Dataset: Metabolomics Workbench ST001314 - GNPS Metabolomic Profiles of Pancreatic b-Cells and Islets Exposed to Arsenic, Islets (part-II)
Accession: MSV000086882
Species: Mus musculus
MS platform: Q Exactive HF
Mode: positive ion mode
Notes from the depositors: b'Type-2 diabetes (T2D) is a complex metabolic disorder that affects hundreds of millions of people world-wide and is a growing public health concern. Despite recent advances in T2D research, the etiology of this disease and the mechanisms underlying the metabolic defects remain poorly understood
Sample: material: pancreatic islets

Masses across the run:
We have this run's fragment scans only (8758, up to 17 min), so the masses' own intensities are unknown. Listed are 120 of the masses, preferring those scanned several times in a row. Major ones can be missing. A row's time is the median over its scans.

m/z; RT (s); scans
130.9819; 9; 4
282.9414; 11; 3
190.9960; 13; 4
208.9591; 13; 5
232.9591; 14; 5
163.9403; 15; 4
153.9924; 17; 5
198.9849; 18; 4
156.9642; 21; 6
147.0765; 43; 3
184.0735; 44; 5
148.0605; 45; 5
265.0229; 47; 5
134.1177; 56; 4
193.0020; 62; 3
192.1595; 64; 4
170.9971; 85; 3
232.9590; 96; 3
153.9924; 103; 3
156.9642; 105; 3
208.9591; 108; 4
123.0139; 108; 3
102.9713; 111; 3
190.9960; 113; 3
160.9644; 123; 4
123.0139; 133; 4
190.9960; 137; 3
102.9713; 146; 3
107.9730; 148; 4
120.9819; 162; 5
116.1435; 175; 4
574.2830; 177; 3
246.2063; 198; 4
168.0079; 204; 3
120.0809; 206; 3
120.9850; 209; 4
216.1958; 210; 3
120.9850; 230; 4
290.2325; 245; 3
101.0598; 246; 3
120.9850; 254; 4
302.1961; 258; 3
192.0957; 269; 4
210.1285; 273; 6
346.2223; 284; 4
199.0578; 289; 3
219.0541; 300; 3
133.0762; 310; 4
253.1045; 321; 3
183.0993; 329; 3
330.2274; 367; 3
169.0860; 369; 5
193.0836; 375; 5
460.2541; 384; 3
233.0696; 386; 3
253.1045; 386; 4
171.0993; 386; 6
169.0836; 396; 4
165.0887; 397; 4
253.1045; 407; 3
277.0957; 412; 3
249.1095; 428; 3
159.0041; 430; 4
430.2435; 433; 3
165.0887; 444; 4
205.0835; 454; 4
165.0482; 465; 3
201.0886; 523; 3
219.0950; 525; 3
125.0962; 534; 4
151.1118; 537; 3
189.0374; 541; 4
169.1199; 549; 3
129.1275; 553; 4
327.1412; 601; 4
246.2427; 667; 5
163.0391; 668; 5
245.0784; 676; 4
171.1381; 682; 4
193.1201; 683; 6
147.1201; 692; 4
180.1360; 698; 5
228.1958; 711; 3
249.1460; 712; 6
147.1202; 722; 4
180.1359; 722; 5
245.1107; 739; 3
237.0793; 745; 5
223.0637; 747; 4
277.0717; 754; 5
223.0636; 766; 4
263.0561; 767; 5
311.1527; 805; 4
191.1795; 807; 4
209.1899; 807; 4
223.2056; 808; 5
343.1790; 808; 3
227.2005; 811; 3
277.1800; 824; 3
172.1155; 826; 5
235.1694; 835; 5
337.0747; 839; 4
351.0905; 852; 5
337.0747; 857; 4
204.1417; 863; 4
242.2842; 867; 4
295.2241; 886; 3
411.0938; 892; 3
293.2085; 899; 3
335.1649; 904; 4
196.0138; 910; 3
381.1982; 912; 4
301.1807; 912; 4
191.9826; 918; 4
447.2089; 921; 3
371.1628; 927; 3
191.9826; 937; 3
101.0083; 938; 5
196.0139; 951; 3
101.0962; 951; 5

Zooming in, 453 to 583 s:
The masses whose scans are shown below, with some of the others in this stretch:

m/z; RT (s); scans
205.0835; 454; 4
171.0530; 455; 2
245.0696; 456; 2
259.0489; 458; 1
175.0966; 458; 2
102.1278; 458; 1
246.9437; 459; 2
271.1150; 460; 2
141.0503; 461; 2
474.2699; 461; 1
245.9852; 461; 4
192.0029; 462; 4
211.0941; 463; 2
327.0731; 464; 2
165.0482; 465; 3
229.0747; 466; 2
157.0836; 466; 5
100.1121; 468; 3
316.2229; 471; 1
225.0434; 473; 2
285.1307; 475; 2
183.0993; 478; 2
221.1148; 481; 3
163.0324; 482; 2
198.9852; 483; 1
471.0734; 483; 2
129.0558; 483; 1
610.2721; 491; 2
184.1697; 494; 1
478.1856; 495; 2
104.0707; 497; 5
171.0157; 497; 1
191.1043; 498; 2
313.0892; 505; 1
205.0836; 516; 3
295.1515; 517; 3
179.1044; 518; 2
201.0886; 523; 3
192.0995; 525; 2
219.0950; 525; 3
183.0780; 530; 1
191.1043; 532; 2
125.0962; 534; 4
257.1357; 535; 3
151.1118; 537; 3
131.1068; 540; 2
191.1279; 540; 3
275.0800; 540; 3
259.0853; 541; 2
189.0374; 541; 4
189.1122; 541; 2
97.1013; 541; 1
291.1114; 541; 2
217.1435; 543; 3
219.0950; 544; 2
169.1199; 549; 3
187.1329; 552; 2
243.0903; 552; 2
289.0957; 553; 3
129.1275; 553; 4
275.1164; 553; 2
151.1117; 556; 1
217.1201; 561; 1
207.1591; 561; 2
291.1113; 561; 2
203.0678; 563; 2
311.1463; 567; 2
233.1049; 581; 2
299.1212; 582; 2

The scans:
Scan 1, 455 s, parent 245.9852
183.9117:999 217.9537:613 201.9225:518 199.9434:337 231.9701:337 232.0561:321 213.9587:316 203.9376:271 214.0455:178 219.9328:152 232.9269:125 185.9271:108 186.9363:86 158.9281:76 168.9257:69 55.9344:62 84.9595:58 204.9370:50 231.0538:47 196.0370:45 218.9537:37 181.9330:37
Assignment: Reads as inorganic or metal-containing ion. (p = 0.80)

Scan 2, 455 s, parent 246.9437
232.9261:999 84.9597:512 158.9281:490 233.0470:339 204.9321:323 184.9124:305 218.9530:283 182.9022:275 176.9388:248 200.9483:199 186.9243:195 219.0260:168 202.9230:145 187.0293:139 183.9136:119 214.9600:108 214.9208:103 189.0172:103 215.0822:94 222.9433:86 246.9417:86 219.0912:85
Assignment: Reads as inorganic or metal-containing ion. (p = 0.80)

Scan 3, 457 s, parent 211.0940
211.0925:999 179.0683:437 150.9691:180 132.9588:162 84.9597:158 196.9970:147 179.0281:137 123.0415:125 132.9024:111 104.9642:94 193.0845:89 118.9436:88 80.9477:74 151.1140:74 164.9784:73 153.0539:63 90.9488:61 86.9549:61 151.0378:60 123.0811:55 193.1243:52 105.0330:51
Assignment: Best ion formula, uncertain: C9H16NaO4+.

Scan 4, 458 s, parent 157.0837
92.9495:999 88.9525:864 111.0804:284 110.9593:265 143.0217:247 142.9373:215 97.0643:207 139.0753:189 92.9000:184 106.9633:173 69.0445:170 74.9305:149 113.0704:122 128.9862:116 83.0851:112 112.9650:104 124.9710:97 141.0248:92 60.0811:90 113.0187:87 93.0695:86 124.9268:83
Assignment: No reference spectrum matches. Formula: undetermined.

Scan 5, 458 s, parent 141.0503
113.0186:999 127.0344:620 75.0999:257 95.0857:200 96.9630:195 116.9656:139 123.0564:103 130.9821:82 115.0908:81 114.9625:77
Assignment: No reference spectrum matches. Formula: undetermined. Neutral losses: C2H4 to 113.0186.

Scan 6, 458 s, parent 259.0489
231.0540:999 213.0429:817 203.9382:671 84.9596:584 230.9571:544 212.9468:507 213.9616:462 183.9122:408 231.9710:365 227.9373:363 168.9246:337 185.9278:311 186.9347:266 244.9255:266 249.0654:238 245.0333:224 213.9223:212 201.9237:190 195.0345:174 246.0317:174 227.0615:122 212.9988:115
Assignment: Reads as inorganic or metal-containing ion. (p = 0.80)

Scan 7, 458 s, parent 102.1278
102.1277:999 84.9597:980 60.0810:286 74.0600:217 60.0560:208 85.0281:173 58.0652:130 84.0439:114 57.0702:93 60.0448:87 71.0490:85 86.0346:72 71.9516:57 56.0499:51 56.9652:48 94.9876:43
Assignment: Ion C6H16N+, likely [M+H]+ of C6H15N; structure open.

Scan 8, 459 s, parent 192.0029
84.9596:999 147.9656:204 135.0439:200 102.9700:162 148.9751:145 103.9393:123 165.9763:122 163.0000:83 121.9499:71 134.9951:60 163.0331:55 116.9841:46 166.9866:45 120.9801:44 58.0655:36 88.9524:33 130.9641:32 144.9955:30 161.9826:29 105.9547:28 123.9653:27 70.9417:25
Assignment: Reads as inorganic or metal-containing ion. (p = 0.80)

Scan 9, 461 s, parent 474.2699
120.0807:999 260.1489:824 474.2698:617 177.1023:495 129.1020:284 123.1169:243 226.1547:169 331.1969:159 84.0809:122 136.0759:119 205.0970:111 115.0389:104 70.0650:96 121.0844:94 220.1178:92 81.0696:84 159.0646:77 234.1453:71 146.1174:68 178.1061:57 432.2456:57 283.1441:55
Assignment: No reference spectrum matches. Formula: undetermined.

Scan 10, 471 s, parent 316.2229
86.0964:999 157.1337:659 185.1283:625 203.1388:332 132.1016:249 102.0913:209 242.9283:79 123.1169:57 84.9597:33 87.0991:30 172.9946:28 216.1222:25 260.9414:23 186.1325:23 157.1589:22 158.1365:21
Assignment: Ion C15H30N3O4+, likely [M+H]+ of C15H29N3O4; structure open. (p = 0.98).
Assigned peaks: m/z 203.1388 C9H19N2O3+ | m/z 185.1283 C9H17N2O2+ | m/z 157.1337 C8H17N2O+ | m/z 132.1016 C6H14NO2+ | m/z 123.1169 C9H15+ | m/z 102.0913 C5H12NO+ | m/z 86.0964 C5H12N+
Possible structures for C15H29N3O4 [M+H]+ (probability): Leu-Ala-Leu, CC(C)CC(N)C(=O)NC(C)C(=O)NC(CC(C)C)C(=O)O (13%) | something else (87%)

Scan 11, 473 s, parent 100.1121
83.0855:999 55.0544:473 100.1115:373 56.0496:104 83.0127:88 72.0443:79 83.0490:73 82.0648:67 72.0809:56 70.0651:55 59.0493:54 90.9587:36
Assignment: Tentatively Cyclohexylamine, NC1CCCCC1 (C6H13N, [M+H]+). (p = 0.62). Class: Organonitrogen compounds.
Assigned peaks: m/z 100.1115 precursor | m/z 83.0855 C6H11+ (loss of NH3) | m/z 72.0809 C4H10N+ (loss of C2H4) | m/z 70.0651 C4H8N+ (loss of C2H6) | m/z 56.0496 C3H6N+ (loss of C3H8) | m/z 55.0544 C4H7+ (loss of C2H7N)
Possible structures for C6H13N [M+H]+ (probability): Cyclohexylamine, NC1CCCCC1 (62%) | something else (38%)

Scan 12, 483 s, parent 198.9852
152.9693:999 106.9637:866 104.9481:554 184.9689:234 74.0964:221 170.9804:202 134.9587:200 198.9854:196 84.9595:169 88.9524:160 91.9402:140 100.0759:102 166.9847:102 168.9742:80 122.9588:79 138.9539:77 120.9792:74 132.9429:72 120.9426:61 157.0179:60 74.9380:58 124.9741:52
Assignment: Reads as inorganic or metal-containing ion. (p = 0.80)

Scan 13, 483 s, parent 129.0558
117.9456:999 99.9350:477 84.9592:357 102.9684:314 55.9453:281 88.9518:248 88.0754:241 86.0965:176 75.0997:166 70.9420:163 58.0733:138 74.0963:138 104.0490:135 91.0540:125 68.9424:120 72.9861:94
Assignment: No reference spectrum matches. Formula: undetermined.

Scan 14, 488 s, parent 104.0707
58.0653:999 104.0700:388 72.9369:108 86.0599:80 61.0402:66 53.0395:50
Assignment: Ion C4H10NO2+, likely [M+H]+ of C4H9NO2; structure open. (p = 0.89).
Assigned peaks: m/z 104.0700 precursor | m/z 86.0599 C4H8NO+ (loss of H2O) | m/z 58.0653 C3H8N+ (loss of CH2O2)
Possible structures for C4H9NO2 [M+H]+ (probability): 3-amino-1-hydroxybutan-2-one, CC(N)C(=O)CO (26%) | 1-amino-1-hydroxybutan-2-one, CCC(=O)C(N)O (10%) | 1-[hydroxy(methyl)amino]propan-2-one, CC(=O)CN(C)O (6%) | N-Ethylglycine, CCNCC(=O)O (5%) | something else (53%)

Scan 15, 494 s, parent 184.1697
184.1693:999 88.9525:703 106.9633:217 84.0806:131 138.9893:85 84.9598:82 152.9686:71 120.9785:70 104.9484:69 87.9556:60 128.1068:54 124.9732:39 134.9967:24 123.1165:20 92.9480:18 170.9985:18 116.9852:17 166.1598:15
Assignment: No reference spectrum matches. Formula: undetermined.

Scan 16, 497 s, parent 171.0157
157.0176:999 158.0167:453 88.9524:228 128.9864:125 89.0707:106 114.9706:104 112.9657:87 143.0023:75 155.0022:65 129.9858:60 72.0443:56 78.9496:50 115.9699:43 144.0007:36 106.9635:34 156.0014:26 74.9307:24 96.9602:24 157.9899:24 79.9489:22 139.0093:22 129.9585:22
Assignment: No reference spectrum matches. Formula: undetermined.

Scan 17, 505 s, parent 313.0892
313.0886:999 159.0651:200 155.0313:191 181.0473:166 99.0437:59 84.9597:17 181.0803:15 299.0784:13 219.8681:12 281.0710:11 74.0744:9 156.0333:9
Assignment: Ion C12H18NaO8+, likely [M+Na]+ of C12H18O8; structure open. (p = 0.99).
Assigned peaks: m/z 313.0886 precursor | m/z 181.0473 C7H10NaO4+ | m/z 159.0651 C7H11O4+ | m/z 155.0313 C5H8NaO4+ | m/z 99.0437 C5H7O2+
Possible structures for C12H18O8 [M+Na]+ (probability): COC(=O)CCC(=O)OCCOC(=O)CCC(=O)OC (17%) | 2-(2-acetyloxypropanoyloxy)ethyl 2-acetyloxypropanoate, CC(=O)OC(C)C(=O)OCCOC(=O)C(C)OC(C)=O (11%) | 2,3-diacetyloxypropyl 2-acetyloxypropanoate, CC(=O)OCC(COC(=O)C(C)OC(C)=O)OC(C)=O (10%) | 2-(3-acetyloxypropanoyloxy)ethyl 3-acetyloxypropanoate, CC(=O)OCCC(=O)OCCOC(=O)CCOC(C)=O (9%) | something else (53%)

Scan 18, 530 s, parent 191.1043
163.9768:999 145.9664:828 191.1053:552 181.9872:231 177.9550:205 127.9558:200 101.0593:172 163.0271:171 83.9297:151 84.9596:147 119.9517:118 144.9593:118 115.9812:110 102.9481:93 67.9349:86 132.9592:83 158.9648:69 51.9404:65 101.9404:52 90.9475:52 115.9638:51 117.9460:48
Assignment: Best ion formula, uncertain: C10H16NaO2+. Possibly formed in the source. Much of the strong signal is not assigned to this ion.

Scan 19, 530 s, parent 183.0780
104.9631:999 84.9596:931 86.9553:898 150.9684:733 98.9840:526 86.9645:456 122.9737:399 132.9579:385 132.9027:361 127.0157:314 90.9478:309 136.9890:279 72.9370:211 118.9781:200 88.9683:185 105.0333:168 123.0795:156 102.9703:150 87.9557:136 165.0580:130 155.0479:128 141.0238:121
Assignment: Best ion formula, uncertain: C6H16O4P+. The call may need more than this one scan. Much of the strong signal is not assigned to this ion.

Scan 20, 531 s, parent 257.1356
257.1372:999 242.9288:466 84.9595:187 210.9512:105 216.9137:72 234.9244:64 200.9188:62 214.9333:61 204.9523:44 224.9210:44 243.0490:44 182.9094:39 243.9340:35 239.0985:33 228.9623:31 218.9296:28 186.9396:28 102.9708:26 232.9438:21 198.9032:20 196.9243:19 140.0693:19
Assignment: Reads as inorganic or metal-containing ion. (p = 0.80)

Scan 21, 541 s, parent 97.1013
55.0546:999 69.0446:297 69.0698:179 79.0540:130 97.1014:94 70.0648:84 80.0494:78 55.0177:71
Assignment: The ion is C7H13+. (p = 0.99).
Assigned peaks: m/z 97.1014 precursor | m/z 69.0698 C5H9+ (loss of C2H4) | m/z 55.0546 C4H7+ (loss of C3H6)

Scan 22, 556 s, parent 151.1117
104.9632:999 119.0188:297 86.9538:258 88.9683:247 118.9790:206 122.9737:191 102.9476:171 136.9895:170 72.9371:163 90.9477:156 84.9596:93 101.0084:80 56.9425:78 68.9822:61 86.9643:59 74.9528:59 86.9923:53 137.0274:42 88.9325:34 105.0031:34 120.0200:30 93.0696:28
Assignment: The ion is C10H15O+. This ion alone may not settle the call. Much of the strong signal is not assigned to this ion.

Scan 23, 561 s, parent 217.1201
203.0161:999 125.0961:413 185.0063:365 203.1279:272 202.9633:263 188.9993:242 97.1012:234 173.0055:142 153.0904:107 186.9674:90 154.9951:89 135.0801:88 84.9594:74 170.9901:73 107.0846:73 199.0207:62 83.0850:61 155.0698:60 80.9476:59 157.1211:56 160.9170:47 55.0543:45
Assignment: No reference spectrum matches. Formula: undetermined.

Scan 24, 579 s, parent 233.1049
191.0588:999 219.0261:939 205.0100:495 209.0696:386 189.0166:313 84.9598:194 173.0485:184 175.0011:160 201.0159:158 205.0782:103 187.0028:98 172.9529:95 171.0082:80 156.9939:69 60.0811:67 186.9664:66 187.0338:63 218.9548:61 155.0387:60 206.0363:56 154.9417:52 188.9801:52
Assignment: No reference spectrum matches. Formula: undetermined. Neutral losses: C3H6 to 191.0588.

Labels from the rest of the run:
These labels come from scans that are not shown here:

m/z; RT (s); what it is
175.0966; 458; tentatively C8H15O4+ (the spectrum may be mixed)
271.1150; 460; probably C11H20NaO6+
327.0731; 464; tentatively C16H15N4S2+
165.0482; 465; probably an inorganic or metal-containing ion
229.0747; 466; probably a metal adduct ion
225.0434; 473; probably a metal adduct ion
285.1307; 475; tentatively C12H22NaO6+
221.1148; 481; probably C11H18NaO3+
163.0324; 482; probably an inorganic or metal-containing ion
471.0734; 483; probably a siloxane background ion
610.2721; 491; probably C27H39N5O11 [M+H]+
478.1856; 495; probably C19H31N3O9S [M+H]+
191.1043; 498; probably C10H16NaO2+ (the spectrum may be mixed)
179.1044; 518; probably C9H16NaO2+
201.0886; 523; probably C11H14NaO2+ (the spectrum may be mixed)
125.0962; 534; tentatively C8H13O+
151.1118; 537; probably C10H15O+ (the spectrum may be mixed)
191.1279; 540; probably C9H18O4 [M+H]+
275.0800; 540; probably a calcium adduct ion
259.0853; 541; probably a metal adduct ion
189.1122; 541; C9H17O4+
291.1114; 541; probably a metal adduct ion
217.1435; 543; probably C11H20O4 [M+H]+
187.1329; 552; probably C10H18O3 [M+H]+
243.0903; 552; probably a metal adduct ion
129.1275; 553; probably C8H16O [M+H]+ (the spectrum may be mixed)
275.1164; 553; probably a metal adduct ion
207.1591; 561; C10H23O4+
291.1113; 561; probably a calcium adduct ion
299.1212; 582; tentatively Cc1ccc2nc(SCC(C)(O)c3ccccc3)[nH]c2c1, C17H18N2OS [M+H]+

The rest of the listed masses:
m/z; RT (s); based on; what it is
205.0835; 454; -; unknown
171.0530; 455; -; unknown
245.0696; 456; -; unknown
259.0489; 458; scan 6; probably an inorganic or metal-containing ion
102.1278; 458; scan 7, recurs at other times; probably C6H15N [M+H]+ (perhaps background, or a peak's tail)
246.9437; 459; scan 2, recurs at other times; probably an inorganic or metal-containing ion (perhaps background, or a peak's tail)
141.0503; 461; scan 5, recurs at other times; unknown (perhaps background, or a peak's tail)
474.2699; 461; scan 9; unknown
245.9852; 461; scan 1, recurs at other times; probably an inorganic or metal-containing ion (perhaps background, or a peak's tail)
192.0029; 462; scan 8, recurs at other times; probably an inorganic or metal-containing ion (perhaps background, or a peak's tail)
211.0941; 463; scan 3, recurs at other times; tentatively C9H16NaO4+ (perhaps background, or a peak's tail)
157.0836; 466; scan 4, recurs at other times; unknown (perhaps background, or a peak's tail)
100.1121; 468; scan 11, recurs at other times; tentatively Cyclohexylamine, C6H13N [M+H]+, usually a lab contaminant (perhaps background, or a peak's tail)
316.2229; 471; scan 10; probably C15H29N3O4 [M+H]+
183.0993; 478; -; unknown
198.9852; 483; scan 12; probably an inorganic or metal-containing ion
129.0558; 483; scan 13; unknown
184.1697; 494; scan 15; unknown
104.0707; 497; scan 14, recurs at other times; probably C4H9NO2 [M+H]+ (perhaps background, or a peak's tail)
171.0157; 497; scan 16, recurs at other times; unknown (perhaps background, or a peak's tail)
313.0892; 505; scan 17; probably C12H18O8 [M+Na]+
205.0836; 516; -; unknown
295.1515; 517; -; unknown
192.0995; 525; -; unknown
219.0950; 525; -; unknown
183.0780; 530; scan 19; tentatively C6H16O4P+ (the spectrum may be mixed)
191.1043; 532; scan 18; tentatively C10H16NaO2+ (the spectrum may be mixed)
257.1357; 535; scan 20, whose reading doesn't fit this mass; unknown
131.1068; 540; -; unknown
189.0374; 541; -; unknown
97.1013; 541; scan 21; C7H13+
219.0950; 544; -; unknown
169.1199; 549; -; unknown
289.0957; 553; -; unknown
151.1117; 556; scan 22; probably C10H15O+ (the spectrum may be mixed)
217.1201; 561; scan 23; unknown
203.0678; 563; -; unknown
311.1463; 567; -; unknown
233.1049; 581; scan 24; unknown